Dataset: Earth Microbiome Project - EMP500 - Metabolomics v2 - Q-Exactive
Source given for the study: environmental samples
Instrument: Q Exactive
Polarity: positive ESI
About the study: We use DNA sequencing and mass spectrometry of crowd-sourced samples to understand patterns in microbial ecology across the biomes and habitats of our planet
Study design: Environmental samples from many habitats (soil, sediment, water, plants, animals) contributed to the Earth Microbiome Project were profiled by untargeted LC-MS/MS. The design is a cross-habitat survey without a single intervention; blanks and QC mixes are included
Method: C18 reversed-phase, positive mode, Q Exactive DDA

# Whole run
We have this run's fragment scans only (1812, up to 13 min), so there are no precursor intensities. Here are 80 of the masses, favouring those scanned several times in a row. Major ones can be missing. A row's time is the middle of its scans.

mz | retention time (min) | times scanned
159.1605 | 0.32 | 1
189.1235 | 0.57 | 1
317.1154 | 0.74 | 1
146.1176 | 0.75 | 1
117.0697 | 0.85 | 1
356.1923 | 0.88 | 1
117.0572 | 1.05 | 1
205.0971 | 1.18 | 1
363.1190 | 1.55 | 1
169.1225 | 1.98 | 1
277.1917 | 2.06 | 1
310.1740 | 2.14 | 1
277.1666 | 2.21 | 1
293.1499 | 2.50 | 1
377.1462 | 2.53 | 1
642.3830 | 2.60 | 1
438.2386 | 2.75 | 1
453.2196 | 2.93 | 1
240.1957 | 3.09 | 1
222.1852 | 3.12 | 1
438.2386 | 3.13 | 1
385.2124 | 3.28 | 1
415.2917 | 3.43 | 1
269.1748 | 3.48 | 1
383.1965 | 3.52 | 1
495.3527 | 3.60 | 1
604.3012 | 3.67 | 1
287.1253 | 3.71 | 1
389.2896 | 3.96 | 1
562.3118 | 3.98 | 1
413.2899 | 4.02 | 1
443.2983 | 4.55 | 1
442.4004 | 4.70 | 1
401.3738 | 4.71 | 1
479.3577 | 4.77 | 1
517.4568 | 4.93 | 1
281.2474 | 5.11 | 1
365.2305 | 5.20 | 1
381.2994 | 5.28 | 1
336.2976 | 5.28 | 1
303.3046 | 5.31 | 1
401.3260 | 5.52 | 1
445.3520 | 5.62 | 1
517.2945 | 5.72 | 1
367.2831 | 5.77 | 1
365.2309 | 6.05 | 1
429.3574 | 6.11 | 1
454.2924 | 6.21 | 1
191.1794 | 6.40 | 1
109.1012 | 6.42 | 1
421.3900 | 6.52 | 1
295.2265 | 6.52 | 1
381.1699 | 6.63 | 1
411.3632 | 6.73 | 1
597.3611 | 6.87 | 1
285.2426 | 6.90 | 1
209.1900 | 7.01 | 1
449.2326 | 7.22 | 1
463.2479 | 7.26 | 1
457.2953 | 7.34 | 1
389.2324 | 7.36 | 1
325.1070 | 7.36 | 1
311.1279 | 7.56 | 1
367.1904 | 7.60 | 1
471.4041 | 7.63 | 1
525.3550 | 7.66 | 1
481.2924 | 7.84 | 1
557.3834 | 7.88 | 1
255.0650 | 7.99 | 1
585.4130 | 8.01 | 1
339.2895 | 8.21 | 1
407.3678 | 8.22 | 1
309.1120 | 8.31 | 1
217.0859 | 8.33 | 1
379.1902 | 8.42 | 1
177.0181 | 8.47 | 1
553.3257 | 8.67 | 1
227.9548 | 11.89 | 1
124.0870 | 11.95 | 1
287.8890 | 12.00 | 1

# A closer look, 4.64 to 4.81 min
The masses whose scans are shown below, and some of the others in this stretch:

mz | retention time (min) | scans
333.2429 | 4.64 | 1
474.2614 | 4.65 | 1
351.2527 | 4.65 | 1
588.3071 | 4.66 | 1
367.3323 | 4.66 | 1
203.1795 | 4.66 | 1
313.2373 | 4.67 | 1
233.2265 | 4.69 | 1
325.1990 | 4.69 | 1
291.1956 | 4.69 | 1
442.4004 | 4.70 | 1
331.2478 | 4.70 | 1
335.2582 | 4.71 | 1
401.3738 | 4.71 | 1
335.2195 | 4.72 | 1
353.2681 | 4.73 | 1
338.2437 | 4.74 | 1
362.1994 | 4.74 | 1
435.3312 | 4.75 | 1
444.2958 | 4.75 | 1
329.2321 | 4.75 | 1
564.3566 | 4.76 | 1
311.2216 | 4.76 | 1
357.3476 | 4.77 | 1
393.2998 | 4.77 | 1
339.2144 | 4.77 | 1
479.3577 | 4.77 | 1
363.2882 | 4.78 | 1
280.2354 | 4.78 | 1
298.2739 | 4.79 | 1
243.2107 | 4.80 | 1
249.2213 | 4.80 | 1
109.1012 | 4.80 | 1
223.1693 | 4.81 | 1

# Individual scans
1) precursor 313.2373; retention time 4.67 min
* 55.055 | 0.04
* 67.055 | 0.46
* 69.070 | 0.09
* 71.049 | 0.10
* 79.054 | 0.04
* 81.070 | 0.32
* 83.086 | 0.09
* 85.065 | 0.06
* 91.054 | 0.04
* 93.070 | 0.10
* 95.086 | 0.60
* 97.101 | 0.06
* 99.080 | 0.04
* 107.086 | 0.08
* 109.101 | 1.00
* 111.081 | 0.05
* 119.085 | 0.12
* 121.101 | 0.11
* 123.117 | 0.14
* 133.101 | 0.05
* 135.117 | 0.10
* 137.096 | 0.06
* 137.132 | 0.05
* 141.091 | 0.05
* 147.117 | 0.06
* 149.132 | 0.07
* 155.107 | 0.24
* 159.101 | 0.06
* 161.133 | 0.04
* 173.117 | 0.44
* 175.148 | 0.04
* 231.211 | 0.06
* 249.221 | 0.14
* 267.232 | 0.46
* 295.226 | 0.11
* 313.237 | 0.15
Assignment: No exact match. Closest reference: FA 18:2;O ([M+H]+ 297.2424), shifted by +15.9949 (+O). Likely C18H32O4, observed as [M+H]+. Treat the relationship as a lead only.
Assigned peaks: 313.237 = precursor | 295.226 = C18H31O3+ | 161.133 = C12H17+ | 155.107 = C9H15O2+ | 149.132 = C11H17+ | 147.117 = C11H15+ | 141.091 = C8H13O2+ | 137.132 = C10H17+ | 137.096 = C9H13O+ | 119.085 = C9H11+ | 111.081 = C7H11O+ | 109.101 = C8H13+ | 107.086 = C8H11+ | 99.080 = C6H11O+ | 97.101 = C7H13+ | 95.086 = C7H11+ | 93.070 = C7H9+ | 91.054 = C7H7+ | 85.065 = C5H9O+ | 83.086 = C6H11+ | 81.070 = C6H9+ | 79.054 = C6H7+ | 71.049 = C4H7O+ | 69.070 = C5H9+ | 67.055 = C5H7+ | 55.055 = C4H7+

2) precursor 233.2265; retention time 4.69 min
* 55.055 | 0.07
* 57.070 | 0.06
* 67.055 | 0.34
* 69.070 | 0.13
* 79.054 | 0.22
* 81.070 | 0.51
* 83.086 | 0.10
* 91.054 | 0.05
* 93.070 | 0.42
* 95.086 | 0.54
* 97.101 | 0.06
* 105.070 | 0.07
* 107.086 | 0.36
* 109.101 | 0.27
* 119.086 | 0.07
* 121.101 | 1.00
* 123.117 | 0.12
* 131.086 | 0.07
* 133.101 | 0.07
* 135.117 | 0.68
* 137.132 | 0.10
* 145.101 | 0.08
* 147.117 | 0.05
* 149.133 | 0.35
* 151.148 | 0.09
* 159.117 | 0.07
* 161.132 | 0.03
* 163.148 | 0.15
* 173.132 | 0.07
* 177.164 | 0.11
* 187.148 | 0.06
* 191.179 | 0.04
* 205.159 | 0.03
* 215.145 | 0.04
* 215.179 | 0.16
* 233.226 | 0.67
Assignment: The ion is C17H29+.
Assigned peaks: 233.226 = precursor | 177.164 = C13H21+ | 163.148 = C12H19+ | 151.148 = C11H19+ | 149.133 = C11H17+ | 147.117 = C11H15+ | 137.132 = C10H17+ | 119.086 = C9H11+ | 109.101 = C8H13+ | 107.086 = C8H11+ | 105.070 = C8H9+ | 97.101 = C7H13+ | 95.086 = C7H11+ | 93.070 = C7H9+ | 91.054 = C7H7+ | 83.086 = C6H11+ | 81.070 = C6H9+ | 79.054 = C6H7+ | 69.070 = C5H9+ | 67.055 = C5H7+ | 57.070 = C4H9+ | 55.055 = C4H7+

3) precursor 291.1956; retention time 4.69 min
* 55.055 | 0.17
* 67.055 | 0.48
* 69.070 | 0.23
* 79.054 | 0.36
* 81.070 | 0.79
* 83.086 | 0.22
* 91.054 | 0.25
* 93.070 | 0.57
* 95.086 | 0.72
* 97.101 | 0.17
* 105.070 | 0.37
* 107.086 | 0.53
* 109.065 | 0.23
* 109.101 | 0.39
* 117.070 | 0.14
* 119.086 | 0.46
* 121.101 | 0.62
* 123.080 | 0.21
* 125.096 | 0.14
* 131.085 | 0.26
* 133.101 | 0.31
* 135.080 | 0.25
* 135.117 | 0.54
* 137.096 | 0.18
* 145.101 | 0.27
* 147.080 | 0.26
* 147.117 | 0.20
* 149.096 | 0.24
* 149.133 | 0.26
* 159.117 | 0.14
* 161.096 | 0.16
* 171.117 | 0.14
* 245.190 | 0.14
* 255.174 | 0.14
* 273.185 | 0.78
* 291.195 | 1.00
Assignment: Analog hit: FA 18:2;O3 | [M+H-2H2O]+ | delta -2.0157 | -H2. Ion formula C18H27O3+. The link is tentative.
Assigned peaks: 291.195 = precursor | 273.185 = C18H25O2+ | 255.174 = C18H23O+ | 245.190 = C17H25O+ | 171.117 = C13H15+ | 161.096 = C11H13O+ | 159.117 = C12H15+ | 149.133 = C11H17+ | 149.096 = C10H13O+ | 147.117 = C11H15+ | 147.080 = C10H11O+ | 145.101 = C11H13+ | 137.096 = C9H13O+ | 135.080 = C9H11O+ | 131.085 = C10H11+ | 125.096 = C8H13O+ | 123.080 = C8H11O+ | 119.086 = C9H11+ | 117.070 = C9H9+ | 109.101 = C8H13+ | 109.065 = C7H9O+ | 107.086 = C8H11+ | 105.070 = C8H9+ | 97.101 = C7H13+ | 95.086 = C7H11+ | 93.070 = C7H9+ | 91.054 = C7H7+ | 83.086 = C6H11+ | 81.070 = C6H9+ | 79.054 = C6H7+ | 69.070 = C5H9+ | 67.055 = C5H7+ | 55.055 = C4H7+

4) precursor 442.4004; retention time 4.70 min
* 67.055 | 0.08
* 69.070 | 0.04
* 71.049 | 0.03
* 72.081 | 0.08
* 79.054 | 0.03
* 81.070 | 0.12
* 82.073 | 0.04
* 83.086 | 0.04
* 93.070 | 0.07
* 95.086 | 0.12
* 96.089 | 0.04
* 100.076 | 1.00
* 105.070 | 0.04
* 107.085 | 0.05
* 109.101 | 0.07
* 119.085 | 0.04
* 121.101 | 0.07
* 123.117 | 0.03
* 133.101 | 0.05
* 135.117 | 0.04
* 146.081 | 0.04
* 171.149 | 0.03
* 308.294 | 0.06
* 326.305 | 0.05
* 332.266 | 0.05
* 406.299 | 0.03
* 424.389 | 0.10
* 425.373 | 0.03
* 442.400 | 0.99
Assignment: Ion formula probably C25H52N3O3+.
Assigned peaks: 442.400 = precursor | 424.389 = C25H50N3O2+ | 326.305 = C20H40NO2+ | 308.294 = C20H38NO+ | 109.101 = C8H13+ | 107.085 = C8H11+ | 100.076 = C5H10NO+ | 95.086 = C7H11+ | 93.070 = C7H9+ | 83.086 = C6H11+ | 81.070 = C6H9+ | 72.081 = C4H10N+ | 69.070 = C5H9+ | 67.055 = C5H7+

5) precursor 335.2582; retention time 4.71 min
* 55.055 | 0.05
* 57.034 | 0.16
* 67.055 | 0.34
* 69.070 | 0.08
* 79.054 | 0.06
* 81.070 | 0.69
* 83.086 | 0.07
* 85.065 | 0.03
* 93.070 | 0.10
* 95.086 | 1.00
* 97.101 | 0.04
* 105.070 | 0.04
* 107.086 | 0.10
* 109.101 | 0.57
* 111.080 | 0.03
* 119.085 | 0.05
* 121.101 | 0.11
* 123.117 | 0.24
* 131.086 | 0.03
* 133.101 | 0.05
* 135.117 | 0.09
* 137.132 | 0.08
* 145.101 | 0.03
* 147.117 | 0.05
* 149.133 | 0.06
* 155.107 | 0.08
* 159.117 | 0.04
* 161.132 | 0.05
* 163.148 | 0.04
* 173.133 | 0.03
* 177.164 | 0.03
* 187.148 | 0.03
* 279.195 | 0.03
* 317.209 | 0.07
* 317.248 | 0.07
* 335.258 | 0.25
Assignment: The ion is C21H35O3+.
Assigned peaks: 335.258 = precursor | 317.248 = C21H33O2+ | 161.132 = C12H17+ | 155.107 = C9H15O2+ | 149.133 = C11H17+ | 147.117 = C11H15+ | 137.132 = C10H17+ | 119.085 = C9H11+ | 109.101 = C8H13+ | 107.086 = C8H11+ | 97.101 = C7H13+ | 95.086 = C7H11+ | 93.070 = C7H9+ | 83.086 = C6H11+ | 81.070 = C6H9+ | 79.054 = C6H7+ | 69.070 = C5H9+ | 67.055 = C5H7+ | 57.034 = C3H5O+ | 55.055 = C4H7+

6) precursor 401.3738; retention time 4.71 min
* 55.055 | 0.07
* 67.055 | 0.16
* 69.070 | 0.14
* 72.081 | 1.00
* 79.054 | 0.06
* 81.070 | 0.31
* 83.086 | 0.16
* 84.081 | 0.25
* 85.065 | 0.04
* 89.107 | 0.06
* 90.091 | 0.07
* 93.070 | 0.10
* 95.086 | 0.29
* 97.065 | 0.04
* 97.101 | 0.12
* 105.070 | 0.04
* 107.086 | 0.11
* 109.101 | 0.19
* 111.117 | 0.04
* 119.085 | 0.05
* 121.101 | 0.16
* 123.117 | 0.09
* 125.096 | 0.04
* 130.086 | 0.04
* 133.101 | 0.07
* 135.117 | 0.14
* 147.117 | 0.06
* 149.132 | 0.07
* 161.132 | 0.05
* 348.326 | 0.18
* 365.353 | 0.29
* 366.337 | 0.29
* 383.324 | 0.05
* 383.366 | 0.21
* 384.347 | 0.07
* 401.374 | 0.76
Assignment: Ion formula probably C23H49N2O3+.
Assigned peaks: 401.374 = precursor | 384.347 = C23H46NO3+ | 366.337 = C23H44NO2+ | 365.353 = C23H45N2O+ | 348.326 = C23H42NO+ | 161.132 = C12H17+ | 149.132 = C11H17+ | 147.117 = C11H15+ | 125.096 = C8H13O+ | 119.085 = C9H11+ | 109.101 = C8H13+ | 107.086 = C8H11+ | 97.101 = C7H13+ | 95.086 = C7H11+ | 93.070 = C7H9+ | 90.091 = C4H12NO+ | 89.107 = C4H13N2+ | 84.081 = C5H10N+ | 83.086 = C6H11+ | 81.070 = C6H9+ | 79.054 = C6H7+ | 72.081 = C4H10N+ | 69.070 = C5H9+ | 67.055 = C5H7+ | 55.055 = C4H7+

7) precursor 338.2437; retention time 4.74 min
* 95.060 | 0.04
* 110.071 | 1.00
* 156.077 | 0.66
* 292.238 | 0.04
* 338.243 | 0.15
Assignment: [M+H]+ of C18H31N3O3; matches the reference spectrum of CCCCCCCCCCCC(=O)NC(Cc1c[nH]cn1)C(=O)O. Could also be His-C12:0.
Assigned peaks: 338.243 = precursor | 292.238 = C17H30N3O+ | 156.077 = C6H10N3O2+ | 110.071 = C5H8N3+ | 95.060 = C5H7N2+

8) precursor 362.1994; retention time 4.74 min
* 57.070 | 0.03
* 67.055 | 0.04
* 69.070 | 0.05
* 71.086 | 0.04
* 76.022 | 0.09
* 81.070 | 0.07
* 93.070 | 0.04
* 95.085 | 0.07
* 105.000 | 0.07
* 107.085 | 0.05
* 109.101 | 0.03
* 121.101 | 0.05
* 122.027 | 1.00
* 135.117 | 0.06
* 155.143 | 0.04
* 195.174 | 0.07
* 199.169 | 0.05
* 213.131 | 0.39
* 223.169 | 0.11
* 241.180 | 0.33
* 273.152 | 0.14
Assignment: Ion C17H32NO5S+, likely [M+H]+ of C17H31NO5S; structure open.
Assigned peaks: 273.152 = C14H25O3S+ | 241.180 = C14H25O3+ | 223.169 = C14H23O2+ | 213.131 = C12H21OS+ | 199.169 = C12H23O2+ | 195.174 = C13H23O+ | 155.143 = C10H19O+ | 122.027 = C3H8NO2S+ | 107.085 = C8H11+ | 105.000 = C3H5O2S+ | 95.085 = C7H11+ | 93.070 = C7H9+ | 81.070 = C6H9+ | 76.022 = C2H6NS+ | 69.070 = C5H9+ | 67.055 = C5H7+

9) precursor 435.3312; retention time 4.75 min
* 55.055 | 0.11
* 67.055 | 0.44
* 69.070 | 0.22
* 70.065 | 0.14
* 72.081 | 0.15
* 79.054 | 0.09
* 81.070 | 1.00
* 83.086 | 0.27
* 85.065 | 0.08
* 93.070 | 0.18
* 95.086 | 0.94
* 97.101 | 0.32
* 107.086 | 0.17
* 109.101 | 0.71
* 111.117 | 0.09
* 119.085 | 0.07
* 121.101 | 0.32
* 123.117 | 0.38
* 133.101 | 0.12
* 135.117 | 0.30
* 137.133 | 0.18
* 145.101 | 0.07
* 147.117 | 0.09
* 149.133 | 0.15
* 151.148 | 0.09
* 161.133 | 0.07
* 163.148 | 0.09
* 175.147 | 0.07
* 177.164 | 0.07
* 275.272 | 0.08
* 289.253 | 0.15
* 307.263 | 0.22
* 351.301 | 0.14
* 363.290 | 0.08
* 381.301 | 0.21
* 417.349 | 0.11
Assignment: Losses from the precursor: 3 H2O to 381.301. Small ions: 163.148 C12H19+, 161.133 C12H17+, 151.148 C11H19+, 149.133 C11H17+, 147.117 C11H15+, 145.101 C11H13+, 137.133 C10H17+, 119.085 C9H11+, 111.117 C8H15+, 109.101 C8H13+, 107.086 C8H11+, 97.101 C7H13+, 95.086 C7H11+, 93.070 C7H9+, 85.065 C5H9O+, 83.086 C6H11+, 81.070 C6H9+, 79.054 C6H7+, 72.081 C4H10N+, 70.065 C4H8N+, 69.070 C5H9+, 67.055 C5H7+, 55.055 C4H7+.

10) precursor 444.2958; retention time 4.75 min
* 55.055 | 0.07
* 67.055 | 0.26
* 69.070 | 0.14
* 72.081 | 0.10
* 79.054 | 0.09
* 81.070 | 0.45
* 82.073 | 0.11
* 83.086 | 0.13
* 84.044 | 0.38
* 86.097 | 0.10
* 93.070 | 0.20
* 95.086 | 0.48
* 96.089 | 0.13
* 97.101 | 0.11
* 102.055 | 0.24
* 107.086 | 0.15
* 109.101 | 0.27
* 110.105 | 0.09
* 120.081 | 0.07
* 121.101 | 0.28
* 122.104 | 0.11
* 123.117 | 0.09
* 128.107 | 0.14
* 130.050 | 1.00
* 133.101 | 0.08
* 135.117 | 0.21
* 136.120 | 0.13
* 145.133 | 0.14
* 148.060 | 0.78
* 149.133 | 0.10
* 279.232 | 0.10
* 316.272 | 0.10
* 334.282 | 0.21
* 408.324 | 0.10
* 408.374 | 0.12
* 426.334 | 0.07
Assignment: Ion C23H42NO7+, likely [M+H]+ of C23H41NO7; structure open. Class: Carboxylic acids and derivatives.
Candidates for C23H41NO7 [M+H]+, with the chance of each: 0.39 2-(17-carboxyheptadecanoylamino)pentanedioic acid, O=C(O)CCCCCCCCCCCCCCCCC(=O)NC(CCC(=O)O)C(=O)O | 0.61 something else
Assigned peaks: 279.232 = C18H31O2+ | 149.133 = C11H17+ | 148.060 = C5H10NO4+ | 130.050 = C5H8NO3+ | 128.107 = C7H14NO+ | 120.081 = C8H10N+ | 109.101 = C8H13+ | 107.086 = C8H11+ | 102.055 = C4H8NO2+ | 97.101 = C7H13+ | 95.086 = C7H11+ | 93.070 = C7H9+ | 86.097 = C5H12N+ | 84.044 = C4H6NO+ | 83.086 = C6H11+ | 81.070 = C6H9+ | 79.054 = C6H7+ | 72.081 = C4H10N+ | 69.070 = C5H9+ | 67.055 = C5H7+ | 55.055 = C4H7+

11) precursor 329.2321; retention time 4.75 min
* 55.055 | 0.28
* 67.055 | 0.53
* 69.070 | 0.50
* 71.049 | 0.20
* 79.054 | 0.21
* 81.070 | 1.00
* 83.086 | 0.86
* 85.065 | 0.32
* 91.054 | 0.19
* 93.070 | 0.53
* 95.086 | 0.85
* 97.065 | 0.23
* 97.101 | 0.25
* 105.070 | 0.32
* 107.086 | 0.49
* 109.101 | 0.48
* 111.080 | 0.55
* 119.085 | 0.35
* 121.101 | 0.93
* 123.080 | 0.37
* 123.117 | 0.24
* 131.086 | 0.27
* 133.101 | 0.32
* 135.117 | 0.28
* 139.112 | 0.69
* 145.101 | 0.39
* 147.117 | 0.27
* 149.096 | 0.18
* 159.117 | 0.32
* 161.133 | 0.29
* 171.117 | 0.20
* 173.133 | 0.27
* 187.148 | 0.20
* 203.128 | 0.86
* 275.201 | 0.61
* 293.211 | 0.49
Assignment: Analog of FA 18:2;O; mass difference +31.9898, +O2. That gives C18H32O5 ([M+H]+). Treat the relationship as a lead only.
Assigned peaks: 293.211 = C18H29O3+ | 275.201 = C18H27O2+ | 173.133 = C13H17+ | 161.133 = C12H17+ | 159.117 = C12H15+ | 147.117 = C11H15+ | 145.101 = C11H13+ | 139.112 = C9H15O+ | 131.086 = C10H11+ | 119.085 = C9H11+ | 111.080 = C7H11O+ | 109.101 = C8H13+ | 107.086 = C8H11+ | 105.070 = C8H9+ | 97.101 = C7H13+ | 97.065 = C6H9O+ | 95.086 = C7H11+ | 93.070 = C7H9+ | 91.054 = C7H7+ | 85.065 = C5H9O+ | 83.086 = C6H11+ | 81.070 = C6H9+ | 79.054 = C6H7+ | 71.049 = C4H7O+ | 69.070 = C5H9+ | 67.055 = C5H7+ | 55.055 = C4H7+

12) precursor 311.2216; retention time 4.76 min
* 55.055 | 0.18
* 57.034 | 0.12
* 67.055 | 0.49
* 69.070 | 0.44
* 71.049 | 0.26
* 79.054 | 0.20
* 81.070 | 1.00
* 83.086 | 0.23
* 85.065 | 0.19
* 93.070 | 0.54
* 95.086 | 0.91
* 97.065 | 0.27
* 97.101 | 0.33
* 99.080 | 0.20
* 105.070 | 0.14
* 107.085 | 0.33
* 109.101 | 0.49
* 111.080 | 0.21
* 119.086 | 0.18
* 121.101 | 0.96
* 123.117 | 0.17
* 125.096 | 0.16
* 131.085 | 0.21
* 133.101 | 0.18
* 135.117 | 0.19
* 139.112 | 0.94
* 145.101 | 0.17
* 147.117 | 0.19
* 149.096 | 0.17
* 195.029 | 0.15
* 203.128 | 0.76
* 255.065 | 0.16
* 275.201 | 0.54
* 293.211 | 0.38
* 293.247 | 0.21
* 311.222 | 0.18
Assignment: Elutes with scan 11, and the two masses fit one molecule, C18H32O5, as [M+H]+ there and [M+H-H2O]+ here. So this ion is probably C18H31O4+.
Assigned peaks: 311.222 = precursor | 293.211 = C18H29O3+ | 275.201 = C18H27O2+ | 203.128 = C10H19O4+ | 149.096 = C10H13O+ | 147.117 = C11H15+ | 145.101 = C11H13+ | 139.112 = C9H15O+ | 131.085 = C10H11+ | 125.096 = C8H13O+ | 119.086 = C9H11+ | 111.080 = C7H11O+ | 109.101 = C8H13+ | 107.085 = C8H11+ | 105.070 = C8H9+ | 99.080 = C6H11O+ | 97.101 = C7H13+ | 97.065 = C6H9O+ | 95.086 = C7H11+ | 93.070 = C7H9+ | 85.065 = C5H9O+ | 83.086 = C6H11+ | 81.070 = C6H9+ | 79.054 = C6H7+ | 71.049 = C4H7O+ | 69.070 = C5H9+ | 67.055 = C5H7+ | 57.034 = C3H5O+ | 55.055 = C4H7+

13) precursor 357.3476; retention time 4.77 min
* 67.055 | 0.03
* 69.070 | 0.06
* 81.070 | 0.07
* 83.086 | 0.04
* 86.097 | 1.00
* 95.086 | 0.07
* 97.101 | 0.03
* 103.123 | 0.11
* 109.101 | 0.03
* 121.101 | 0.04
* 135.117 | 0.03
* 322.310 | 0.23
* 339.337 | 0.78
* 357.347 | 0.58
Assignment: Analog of 3-hydroxylauroyl cadaverine (CCCCCCCCCC(O)CC(=O)NCCCCCN); mass difference +56.0626, +C4H8. That gives C21H44N2O2 ([M+H]+). Most simply C4H8 more (longer chain), position undetermined. Treat the relationship as a lead only.
Assigned peaks: 357.347 = precursor | 339.337 = C21H43N2O+ | 322.310 = C21H40NO+ | 103.123 = C5H15N2+ | 97.101 = C7H13+ | 95.086 = C7H11+ | 86.097 = C5H12N+ | 83.086 = C6H11+ | 81.070 = C6H9+ | 69.070 = C5H9+

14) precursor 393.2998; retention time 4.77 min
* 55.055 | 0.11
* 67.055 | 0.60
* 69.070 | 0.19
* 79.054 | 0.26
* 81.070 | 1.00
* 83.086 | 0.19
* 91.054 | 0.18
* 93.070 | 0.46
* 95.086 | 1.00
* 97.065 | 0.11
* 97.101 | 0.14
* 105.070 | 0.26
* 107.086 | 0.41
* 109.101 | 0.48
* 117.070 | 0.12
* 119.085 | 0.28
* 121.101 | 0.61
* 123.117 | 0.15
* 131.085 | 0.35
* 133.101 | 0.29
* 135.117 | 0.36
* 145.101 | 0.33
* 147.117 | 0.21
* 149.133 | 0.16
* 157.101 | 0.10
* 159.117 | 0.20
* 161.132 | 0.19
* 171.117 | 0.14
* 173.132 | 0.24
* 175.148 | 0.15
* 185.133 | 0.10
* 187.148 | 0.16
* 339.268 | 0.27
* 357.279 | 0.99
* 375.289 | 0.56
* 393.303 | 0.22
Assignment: The ion is C24H41O4+.
Assigned peaks: 393.303 = precursor | 375.289 = C24H39O3+ | 357.279 = C24H37O2+ | 339.268 = C24H35O+ | 187.148 = C14H19+ | 185.133 = C14H17+ | 175.148 = C13H19+ | 173.132 = C13H17+ | 171.117 = C13H15+ | 161.132 = C12H17+ | 159.117 = C12H15+ | 157.101 = C12H13+ | 149.133 = C11H17+ | 147.117 = C11H15+ | 145.101 = C11H13+ | 131.085 = C10H11+ | 119.085 = C9H11+ | 117.070 = C9H9+ | 109.101 = C8H13+ | 107.086 = C8H11+ | 105.070 = C8H9+ | 97.101 = C7H13+ | 97.065 = C6H9O+ | 95.086 = C7H11+ | 93.070 = C7H9+ | 91.054 = C7H7+ | 83.086 = C6H11+ | 81.070 = C6H9+ | 79.054 = C6H7+ | 69.070 = C5H9+ | 67.055 = C5H7+ | 55.055 = C4H7+

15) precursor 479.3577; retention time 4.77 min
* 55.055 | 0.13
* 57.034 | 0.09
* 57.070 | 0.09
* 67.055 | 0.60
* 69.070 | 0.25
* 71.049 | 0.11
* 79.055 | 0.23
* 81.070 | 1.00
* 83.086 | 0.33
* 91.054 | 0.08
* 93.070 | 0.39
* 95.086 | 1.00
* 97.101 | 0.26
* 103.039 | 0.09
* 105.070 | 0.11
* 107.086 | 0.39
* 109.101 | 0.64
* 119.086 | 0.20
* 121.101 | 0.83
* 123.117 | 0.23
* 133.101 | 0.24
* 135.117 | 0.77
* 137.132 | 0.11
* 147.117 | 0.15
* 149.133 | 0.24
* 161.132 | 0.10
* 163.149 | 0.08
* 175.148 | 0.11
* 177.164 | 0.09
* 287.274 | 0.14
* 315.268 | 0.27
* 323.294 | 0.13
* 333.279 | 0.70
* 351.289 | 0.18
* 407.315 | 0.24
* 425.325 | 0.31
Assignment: Losses from the precursor: 3 H2O to 425.325. Tentative formulas, best first: C25H51O8+ 0.88. The first would be C25H50O8 as [M+H]+. If C25H51O8+: assigned product ions: 425.325 C25H45O5+, 407.315 C25H43O4+, 351.289 C22H39O3+, 333.279 C22H37O2+, 315.268 C22H35O+, 177.164 C13H21+, 175.148 C13H19+, 163.149 C12H19+, 161.132 C12H17+, 149.133 C11H17+, 147.117 C11H15+, 137.132 C10H17+, 119.086 C9H11+, 109.101 C8H13+, 107.086 C8H11+, 105.070 C8H9+, 103.039 C4H7O3+, 97.101 C7H13+, 95.086 C7H11+, 93.070 C7H9+, 91.054 C7H7+, 83.086 C6H11+, 81.070 C6H9+, 79.055 C6H7+, 71.049 C4H7O+, 69.070 C5H9+, 67.055 C5H7+, 57.070 C4H9+, 57.034 C3H5O+, 55.055 C4H7+.

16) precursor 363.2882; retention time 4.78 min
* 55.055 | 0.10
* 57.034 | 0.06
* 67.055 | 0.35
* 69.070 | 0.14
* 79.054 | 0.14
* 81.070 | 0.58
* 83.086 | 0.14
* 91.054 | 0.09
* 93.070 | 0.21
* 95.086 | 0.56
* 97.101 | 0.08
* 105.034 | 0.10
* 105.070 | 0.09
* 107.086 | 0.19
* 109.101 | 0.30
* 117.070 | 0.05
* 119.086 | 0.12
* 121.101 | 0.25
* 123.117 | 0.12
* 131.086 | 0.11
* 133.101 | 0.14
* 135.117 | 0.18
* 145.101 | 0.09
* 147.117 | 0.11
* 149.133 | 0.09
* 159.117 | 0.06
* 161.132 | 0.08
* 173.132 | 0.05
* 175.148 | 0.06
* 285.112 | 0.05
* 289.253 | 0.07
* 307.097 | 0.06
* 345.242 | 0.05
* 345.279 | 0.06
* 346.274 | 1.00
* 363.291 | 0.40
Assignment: The ion is C23H39O3+.
Assigned peaks: 363.291 = precursor | 345.279 = C23H37O2+ | 289.253 = C20H33O+ | 175.148 = C13H19+ | 173.132 = C13H17+ | 161.132 = C12H17+ | 159.117 = C12H15+ | 149.133 = C11H17+ | 147.117 = C11H15+ | 145.101 = C11H13+ | 131.086 = C10H11+ | 119.086 = C9H11+ | 117.070 = C9H9+ | 109.101 = C8H13+ | 107.086 = C8H11+ | 105.070 = C8H9+ | 105.034 = C7H5O+ | 97.101 = C7H13+ | 95.086 = C7H11+ | 93.070 = C7H9+ | 91.054 = C7H7+ | 83.086 = C6H11+ | 81.070 = C6H9+ | 79.054 = C6H7+ | 69.070 = C5H9+ | 67.055 = C5H7+ | 57.034 = C3H5O+ | 55.055 = C4H7+

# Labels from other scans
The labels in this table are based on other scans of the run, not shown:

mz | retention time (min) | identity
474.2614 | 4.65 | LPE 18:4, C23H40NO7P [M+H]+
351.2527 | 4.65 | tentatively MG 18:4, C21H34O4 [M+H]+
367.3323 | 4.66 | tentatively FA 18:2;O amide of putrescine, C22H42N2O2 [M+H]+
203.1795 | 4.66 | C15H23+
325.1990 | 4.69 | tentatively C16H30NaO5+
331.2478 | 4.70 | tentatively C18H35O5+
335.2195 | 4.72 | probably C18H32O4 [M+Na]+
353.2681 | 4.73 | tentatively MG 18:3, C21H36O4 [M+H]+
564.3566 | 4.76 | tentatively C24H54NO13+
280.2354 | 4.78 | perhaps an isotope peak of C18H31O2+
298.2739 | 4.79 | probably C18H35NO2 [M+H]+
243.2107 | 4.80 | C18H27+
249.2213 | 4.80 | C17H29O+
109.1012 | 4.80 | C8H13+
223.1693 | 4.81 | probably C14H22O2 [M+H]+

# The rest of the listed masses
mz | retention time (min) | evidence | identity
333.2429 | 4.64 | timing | probably [M+H-H2O]+ of the molecule that gives 351.2527 (tentatively MG 18:4)
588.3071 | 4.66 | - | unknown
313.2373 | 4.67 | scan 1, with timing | probably [M+H]+ of the molecule that gives 335.2195 (C18H32O4)
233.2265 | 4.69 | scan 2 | C17H29+
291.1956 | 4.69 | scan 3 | C18H27O3+
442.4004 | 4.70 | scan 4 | tentatively C25H52N3O3+
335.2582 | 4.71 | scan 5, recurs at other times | C21H35O3+ (perhaps background, or a peak's tail)
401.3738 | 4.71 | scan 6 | tentatively C23H49N2O3+
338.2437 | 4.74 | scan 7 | putatively CCCCCCCCCCCC(=O)NC(Cc1c[nH]cn1)C(=O)O or an isomer, C18H31N3O3 [M+H]+
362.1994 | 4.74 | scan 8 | probably C17H31NO5S [M+H]+
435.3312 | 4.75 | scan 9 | unknown
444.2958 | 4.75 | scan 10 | probably C23H41NO7 [M+H]+
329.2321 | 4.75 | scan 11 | probably C18H32O5 [M+H]+
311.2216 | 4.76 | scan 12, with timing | probably [M+H-H2O]+ of the molecule that gives 329.2321 (C18H32O5)
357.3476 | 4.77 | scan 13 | probably C21H44N2O2 [M+H]+
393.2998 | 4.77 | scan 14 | C24H41O4+
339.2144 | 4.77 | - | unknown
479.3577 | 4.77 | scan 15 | unknown
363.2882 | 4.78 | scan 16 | C23H39O3+

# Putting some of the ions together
- At 4.65 min, 2 masses probably come from one molecule, tentatively MG 18:4 (C21H34O4): 351.2527 [M+H]+ and 333.2429 [M+H-H2O]+.
- At 4.72 min, 2 masses probably come from one molecule, C18H32O4: 335.2195 [M+Na]+ and 313.2373 [M+H]+.
- At 4.75 min, 2 masses probably come from one molecule, C18H32O5: 329.2321 [M+H]+ and 311.2216 [M+H-H2O]+.